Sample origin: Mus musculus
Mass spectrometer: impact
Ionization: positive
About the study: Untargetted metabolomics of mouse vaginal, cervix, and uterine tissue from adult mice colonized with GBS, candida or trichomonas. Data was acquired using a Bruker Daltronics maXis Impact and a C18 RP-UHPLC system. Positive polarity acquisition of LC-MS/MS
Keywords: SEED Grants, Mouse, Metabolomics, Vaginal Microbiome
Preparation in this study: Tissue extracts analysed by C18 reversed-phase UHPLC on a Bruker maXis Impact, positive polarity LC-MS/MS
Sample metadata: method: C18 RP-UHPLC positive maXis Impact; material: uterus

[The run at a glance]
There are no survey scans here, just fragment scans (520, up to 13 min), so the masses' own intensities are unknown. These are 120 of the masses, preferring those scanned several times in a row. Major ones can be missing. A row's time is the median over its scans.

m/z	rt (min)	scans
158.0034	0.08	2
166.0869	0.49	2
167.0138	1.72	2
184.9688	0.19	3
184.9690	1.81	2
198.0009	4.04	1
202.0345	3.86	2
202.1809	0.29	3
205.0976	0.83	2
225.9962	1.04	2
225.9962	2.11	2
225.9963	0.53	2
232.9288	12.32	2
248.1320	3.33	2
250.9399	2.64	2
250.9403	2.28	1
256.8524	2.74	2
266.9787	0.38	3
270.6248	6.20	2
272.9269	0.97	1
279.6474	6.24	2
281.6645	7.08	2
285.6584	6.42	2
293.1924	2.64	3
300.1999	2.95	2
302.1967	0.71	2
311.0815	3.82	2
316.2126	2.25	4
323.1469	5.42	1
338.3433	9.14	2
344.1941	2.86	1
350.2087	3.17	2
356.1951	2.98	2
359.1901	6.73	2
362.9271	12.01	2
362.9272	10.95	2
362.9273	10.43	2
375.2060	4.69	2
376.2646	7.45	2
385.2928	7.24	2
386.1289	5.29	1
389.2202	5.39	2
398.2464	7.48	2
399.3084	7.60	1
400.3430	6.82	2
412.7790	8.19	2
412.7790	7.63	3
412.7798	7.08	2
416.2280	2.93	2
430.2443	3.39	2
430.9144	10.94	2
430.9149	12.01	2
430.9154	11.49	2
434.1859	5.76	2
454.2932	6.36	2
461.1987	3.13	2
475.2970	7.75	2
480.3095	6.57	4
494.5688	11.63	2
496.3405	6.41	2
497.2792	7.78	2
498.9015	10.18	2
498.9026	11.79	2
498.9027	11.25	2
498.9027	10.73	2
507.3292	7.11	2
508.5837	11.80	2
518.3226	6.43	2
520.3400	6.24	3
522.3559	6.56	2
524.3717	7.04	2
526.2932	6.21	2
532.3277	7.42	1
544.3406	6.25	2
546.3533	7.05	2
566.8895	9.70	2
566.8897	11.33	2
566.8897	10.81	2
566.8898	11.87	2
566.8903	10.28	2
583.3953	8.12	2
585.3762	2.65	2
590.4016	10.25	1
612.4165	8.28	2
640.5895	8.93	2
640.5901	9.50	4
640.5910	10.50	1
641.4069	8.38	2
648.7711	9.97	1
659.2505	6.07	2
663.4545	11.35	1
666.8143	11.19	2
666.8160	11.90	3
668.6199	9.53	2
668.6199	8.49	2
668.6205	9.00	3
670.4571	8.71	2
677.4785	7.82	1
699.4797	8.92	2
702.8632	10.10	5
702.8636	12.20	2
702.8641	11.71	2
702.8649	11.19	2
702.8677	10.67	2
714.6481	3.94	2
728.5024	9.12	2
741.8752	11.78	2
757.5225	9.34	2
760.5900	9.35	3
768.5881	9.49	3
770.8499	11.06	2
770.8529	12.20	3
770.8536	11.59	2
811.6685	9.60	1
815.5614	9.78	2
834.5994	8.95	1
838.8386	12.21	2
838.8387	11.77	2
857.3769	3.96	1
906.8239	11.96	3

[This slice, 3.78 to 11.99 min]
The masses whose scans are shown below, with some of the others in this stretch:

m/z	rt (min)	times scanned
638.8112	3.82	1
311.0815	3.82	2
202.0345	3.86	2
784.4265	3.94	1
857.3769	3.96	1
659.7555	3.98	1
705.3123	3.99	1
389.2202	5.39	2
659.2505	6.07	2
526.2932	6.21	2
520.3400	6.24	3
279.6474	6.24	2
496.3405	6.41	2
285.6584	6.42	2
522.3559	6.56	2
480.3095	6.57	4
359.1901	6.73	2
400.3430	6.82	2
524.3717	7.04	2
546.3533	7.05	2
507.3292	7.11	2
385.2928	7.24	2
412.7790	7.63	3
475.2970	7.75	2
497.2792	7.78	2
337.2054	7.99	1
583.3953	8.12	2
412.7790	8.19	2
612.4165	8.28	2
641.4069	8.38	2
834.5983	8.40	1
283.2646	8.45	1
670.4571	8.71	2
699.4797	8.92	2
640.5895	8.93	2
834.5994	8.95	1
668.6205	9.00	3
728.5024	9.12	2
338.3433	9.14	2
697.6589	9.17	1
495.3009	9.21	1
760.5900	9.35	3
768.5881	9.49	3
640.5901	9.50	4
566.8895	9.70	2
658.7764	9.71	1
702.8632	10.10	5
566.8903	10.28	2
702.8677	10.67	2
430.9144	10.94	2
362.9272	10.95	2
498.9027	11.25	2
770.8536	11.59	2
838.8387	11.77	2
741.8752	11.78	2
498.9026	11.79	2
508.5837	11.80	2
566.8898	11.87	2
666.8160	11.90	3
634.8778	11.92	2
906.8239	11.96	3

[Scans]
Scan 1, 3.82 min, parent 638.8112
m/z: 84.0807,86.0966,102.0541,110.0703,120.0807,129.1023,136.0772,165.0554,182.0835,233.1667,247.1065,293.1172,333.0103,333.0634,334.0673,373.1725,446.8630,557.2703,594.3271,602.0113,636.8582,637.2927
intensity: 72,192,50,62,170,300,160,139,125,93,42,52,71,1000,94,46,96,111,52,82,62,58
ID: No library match. Formula: undetermined. Low-mass fragments fit 120.0807 C8H10N+, 86.0966 C5H12N+, 84.0807 C5H10N+. Possible markers: 120.0807 (phenylalanine immonium), 86.0966 (leucine or isoleucine immonium).

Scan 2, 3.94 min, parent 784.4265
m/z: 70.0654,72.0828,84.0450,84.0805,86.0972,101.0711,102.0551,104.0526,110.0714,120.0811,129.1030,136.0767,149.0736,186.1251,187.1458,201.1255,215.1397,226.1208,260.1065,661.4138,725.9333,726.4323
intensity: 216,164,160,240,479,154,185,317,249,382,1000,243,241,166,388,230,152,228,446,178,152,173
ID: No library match. Formula: undetermined. Low-mass fragments fit 136.0767 C8H10NO+, 129.1030 C6H13N2O+, 120.0811 C8H10N+, 110.0714 C5H8N3+, 102.0551 C4H8NO2+, 101.0711 C4H9N2O+, 86.0972 C5H12N+, 84.0805 C5H10N+, 84.0450 C4H6NO+, 70.0654 C4H8N+. Possible markers: 136.0767 (tyrosine immonium), 120.0811 (phenylalanine immonium), 110.0714 (histidine immonium).

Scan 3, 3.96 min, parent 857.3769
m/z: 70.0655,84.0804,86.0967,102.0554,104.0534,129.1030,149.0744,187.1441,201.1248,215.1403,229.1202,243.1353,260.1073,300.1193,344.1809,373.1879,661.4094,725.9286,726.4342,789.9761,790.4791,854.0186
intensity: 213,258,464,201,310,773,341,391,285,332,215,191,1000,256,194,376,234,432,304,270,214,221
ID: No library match. Formula: undetermined. Low-mass fragments fit 129.1030 C6H13N2O+, 102.0554 C4H8NO2+, 86.0967 C5H12N+, 84.0804 C5H10N+, 70.0655 C4H8N+. Possible markers: 86.0967 (leucine or isoleucine immonium), 84.0804 (lysine or pipecolate immonium), 70.0655 (proline immonium).

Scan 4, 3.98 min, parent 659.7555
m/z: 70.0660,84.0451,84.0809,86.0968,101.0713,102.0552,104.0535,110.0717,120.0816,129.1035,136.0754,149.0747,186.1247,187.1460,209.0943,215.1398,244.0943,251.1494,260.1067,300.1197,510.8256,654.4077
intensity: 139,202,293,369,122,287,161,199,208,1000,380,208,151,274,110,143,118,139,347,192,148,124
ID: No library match. Formula: undetermined. Low-mass fragments fit 120.0816 C8H10N+, 102.0552 C4H8NO2+, 101.0713 C4H9N2O+, 86.0968 C5H12N+, 84.0809 C5H10N+, 84.0451 C4H6NO+, 70.0660 C4H8N+. Possible markers: 120.0816 (phenylalanine immonium), 86.0968 (leucine or isoleucine immonium), 84.0809 (lysine or pipecolate immonium).

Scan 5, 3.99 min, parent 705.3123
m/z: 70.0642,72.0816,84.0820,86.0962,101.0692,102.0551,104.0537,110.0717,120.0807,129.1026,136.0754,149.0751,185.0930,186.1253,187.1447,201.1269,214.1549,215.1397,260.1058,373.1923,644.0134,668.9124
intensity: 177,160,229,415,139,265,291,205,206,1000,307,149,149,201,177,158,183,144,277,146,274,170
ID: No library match. Formula: undetermined. Low-mass fragments fit 129.1026 C6H13N2O+, 120.0807 C8H10N+, 110.0717 C5H8N3+, 102.0551 C4H8NO2+, 86.0962 C5H12N+, 72.0816 C4H10N+. Possible markers: 120.0807 (phenylalanine immonium), 110.0717 (histidine immonium), 86.0962 (leucine or isoleucine immonium).

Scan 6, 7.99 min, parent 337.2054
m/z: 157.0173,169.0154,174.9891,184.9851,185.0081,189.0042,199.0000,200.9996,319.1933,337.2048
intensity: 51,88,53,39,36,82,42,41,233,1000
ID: Tentative composition C19H30ClN2O+. This scan alone may not settle the call.

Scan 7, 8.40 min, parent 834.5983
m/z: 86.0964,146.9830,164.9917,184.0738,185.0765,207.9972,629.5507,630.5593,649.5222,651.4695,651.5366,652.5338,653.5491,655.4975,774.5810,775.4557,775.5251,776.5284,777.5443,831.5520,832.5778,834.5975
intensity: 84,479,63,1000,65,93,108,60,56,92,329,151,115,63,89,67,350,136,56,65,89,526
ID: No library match. Formula: undetermined. Neutral losses: C3H9N to 775.5251. Low-mass fragments fit 86.0964 C5H12N+.

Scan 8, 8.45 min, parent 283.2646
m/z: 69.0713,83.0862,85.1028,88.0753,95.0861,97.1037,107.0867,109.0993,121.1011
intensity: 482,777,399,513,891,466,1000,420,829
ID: A weak lead: FA 18:1, C18H34O2, [M+H]+. This scan alone may not settle the call. Estimated probability 0.60.
Annotated peaks:
- 83.0862: C6H11+
- 95.0861: C7H11+
- 107.0867: C8H11+
- 121.1011: C9H13+

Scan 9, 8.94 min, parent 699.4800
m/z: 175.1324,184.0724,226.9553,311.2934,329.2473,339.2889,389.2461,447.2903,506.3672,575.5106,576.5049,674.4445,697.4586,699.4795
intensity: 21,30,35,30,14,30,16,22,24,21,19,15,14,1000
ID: Tentative composition C38H69NO8P+. What was isolated is the M+1 isotope of that ion.

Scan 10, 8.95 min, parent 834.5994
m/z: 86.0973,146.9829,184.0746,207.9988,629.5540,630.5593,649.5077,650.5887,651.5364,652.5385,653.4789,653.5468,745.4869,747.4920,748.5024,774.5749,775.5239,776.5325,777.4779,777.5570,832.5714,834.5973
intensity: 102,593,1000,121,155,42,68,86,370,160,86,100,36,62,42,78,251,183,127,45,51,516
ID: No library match. Formula: undetermined. Neutral losses: C3H9N to 775.5239. Low-mass fragments fit 86.0973 C5H12N+.

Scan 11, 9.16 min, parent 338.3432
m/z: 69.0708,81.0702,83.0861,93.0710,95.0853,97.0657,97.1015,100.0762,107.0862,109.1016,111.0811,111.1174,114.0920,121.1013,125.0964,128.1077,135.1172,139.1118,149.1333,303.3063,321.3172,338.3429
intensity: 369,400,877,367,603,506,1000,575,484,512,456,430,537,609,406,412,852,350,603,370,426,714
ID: Likely formula C22H43NO ([M+H]+, ion C22H44NO+). Estimated probability 0.97. Likely class: Fatty Acyls.
Annotated peaks:
- 69.0708: C5H9+
- 81.0702: C6H9+
- 83.0861: C6H11+
- 93.0710: C7H9+
- 95.0853: C7H11+
- 97.0657: C6H9O+
- 97.1015: C7H13+
- 100.0762: C5H10NO+
- 107.0862: C8H11+
- 109.1016: C8H13+
- 111.0811: C7H11O+
- 111.1174: C8H15+
- 114.0920: C6H12NO+
- 121.1013: C9H13+
- 125.0964: C8H13O+
- 128.1077: C7H14NO+
- 135.1172: C10H15+
- 139.1118: C9H15O+
- 149.1333: C11H17+
- 303.3063: C22H39+ loss of H2O + NH3
- 321.3172: C22H41O+ loss of NH3
- 338.3429: precursor

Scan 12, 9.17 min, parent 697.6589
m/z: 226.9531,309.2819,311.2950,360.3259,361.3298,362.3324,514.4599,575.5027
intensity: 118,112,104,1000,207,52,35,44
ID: Comes out with scan 11, and the two masses fit one molecule, C22H43NO, as [M+H]+ there and [2M+Na]+ here. So this ion is probably C44H86N2NaO2+.
Annotated peaks:
- 311.2950: C20H39O2+

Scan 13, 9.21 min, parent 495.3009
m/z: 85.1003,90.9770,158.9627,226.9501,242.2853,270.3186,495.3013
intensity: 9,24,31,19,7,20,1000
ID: Composition C29H45NaO3P+; not identified further. This ion alone may not settle the call.

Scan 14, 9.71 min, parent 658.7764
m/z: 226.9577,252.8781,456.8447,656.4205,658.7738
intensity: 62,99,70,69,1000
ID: Likely inorganic or metal-containing ion. Estimated probability 0.65.

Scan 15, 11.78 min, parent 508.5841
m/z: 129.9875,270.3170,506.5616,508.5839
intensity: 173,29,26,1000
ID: Likely inorganic or metal-containing ion. Estimated probability 0.80.

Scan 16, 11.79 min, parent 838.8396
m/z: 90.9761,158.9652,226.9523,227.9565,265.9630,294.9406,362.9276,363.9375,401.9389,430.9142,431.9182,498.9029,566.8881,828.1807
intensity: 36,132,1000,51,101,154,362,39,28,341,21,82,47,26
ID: Likely salt cluster ion. Estimated probability 0.89.

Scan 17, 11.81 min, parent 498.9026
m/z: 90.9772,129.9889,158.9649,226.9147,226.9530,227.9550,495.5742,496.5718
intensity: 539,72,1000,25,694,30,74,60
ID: Likely salt cluster ion. Estimated probability 0.96.

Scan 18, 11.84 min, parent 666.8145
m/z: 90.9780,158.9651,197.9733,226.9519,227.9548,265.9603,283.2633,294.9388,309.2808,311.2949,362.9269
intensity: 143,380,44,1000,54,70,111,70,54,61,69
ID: Likely inorganic or metal-containing ion. Estimated probability 0.80.

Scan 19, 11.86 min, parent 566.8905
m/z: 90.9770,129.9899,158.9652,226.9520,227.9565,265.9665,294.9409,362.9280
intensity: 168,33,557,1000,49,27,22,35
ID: Likely salt cluster ion. Estimated probability 0.80.

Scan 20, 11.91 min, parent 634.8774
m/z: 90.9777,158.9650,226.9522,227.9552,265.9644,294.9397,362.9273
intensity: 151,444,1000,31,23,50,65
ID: Likely salt cluster ion. Estimated probability 0.80.

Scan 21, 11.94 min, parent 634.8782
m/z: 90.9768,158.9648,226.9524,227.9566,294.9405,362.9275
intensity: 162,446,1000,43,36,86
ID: Likely salt cluster ion. Estimated probability 0.80.

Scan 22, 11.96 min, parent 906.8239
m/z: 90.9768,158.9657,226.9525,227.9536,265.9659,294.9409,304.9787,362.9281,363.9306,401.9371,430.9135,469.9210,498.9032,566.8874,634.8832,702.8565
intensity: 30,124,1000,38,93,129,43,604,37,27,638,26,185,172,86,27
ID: Likely salt cluster ion. Estimated probability 0.90.

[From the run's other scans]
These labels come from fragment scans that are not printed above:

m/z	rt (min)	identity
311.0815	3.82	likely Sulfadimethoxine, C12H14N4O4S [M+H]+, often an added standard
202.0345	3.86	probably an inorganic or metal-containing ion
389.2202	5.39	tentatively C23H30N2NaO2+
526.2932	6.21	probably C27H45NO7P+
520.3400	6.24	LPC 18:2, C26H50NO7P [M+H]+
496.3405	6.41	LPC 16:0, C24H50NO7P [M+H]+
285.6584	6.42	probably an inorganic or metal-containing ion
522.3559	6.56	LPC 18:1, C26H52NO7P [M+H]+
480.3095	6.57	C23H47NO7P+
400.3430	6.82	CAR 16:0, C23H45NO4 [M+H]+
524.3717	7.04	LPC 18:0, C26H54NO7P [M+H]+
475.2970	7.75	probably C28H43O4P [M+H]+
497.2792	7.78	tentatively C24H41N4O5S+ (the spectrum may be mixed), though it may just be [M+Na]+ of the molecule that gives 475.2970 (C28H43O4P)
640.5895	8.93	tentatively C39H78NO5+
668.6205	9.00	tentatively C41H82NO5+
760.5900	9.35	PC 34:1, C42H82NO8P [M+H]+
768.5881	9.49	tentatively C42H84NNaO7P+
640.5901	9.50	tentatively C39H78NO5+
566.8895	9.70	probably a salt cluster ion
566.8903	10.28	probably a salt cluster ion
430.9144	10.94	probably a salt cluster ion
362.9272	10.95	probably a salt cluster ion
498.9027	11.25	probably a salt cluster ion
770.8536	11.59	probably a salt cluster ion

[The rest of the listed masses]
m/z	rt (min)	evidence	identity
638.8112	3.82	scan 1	unassigned
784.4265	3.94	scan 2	unassigned
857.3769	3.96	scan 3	unassigned
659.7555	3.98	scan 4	unassigned
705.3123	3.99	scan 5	unassigned
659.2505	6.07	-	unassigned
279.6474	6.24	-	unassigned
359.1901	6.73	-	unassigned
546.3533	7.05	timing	probably [M+Na]+ of the molecule that gives 524.3717 (LPC 18:0)
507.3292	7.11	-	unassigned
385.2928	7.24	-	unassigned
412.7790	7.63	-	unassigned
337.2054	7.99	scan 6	tentatively C19H30ClN2O+
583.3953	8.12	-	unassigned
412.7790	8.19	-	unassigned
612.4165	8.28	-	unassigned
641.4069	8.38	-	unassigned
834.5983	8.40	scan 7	unassigned
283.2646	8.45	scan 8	tentatively FA 18:1, C18H34O2 [M+H]+
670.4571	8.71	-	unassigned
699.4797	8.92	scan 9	perhaps an isotope peak of C38H69NO8P+
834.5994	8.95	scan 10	unassigned
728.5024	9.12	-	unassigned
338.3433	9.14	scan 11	probably C22H43NO [M+H]+
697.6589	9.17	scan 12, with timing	probably [2M+Na]+ of the molecule that gives 338.3433 (C22H43NO)
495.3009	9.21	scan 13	probably C29H45NaO3P+
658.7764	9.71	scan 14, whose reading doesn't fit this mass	unassigned
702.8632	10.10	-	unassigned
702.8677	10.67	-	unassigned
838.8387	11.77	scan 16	probably a salt cluster ion
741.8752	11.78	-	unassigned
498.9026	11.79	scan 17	probably a salt cluster ion
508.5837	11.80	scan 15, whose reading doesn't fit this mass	unassigned
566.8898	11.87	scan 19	probably a salt cluster ion
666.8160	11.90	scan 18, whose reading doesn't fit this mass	unassigned
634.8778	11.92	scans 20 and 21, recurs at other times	probably a salt cluster ion (perhaps background, or a peak's tail)
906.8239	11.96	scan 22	probably a salt cluster ion

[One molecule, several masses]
- At 7.04 min, 2 masses probably come from one molecule, LPC 18:0 (C26H54NO7P): 524.3717 [M+H]+ and 546.3533 [M+Na]+.
- At 9.14 min, 2 masses probably come from one molecule, C22H43NO: 338.3433 [M+H]+ and 697.6589 [2M+Na]+.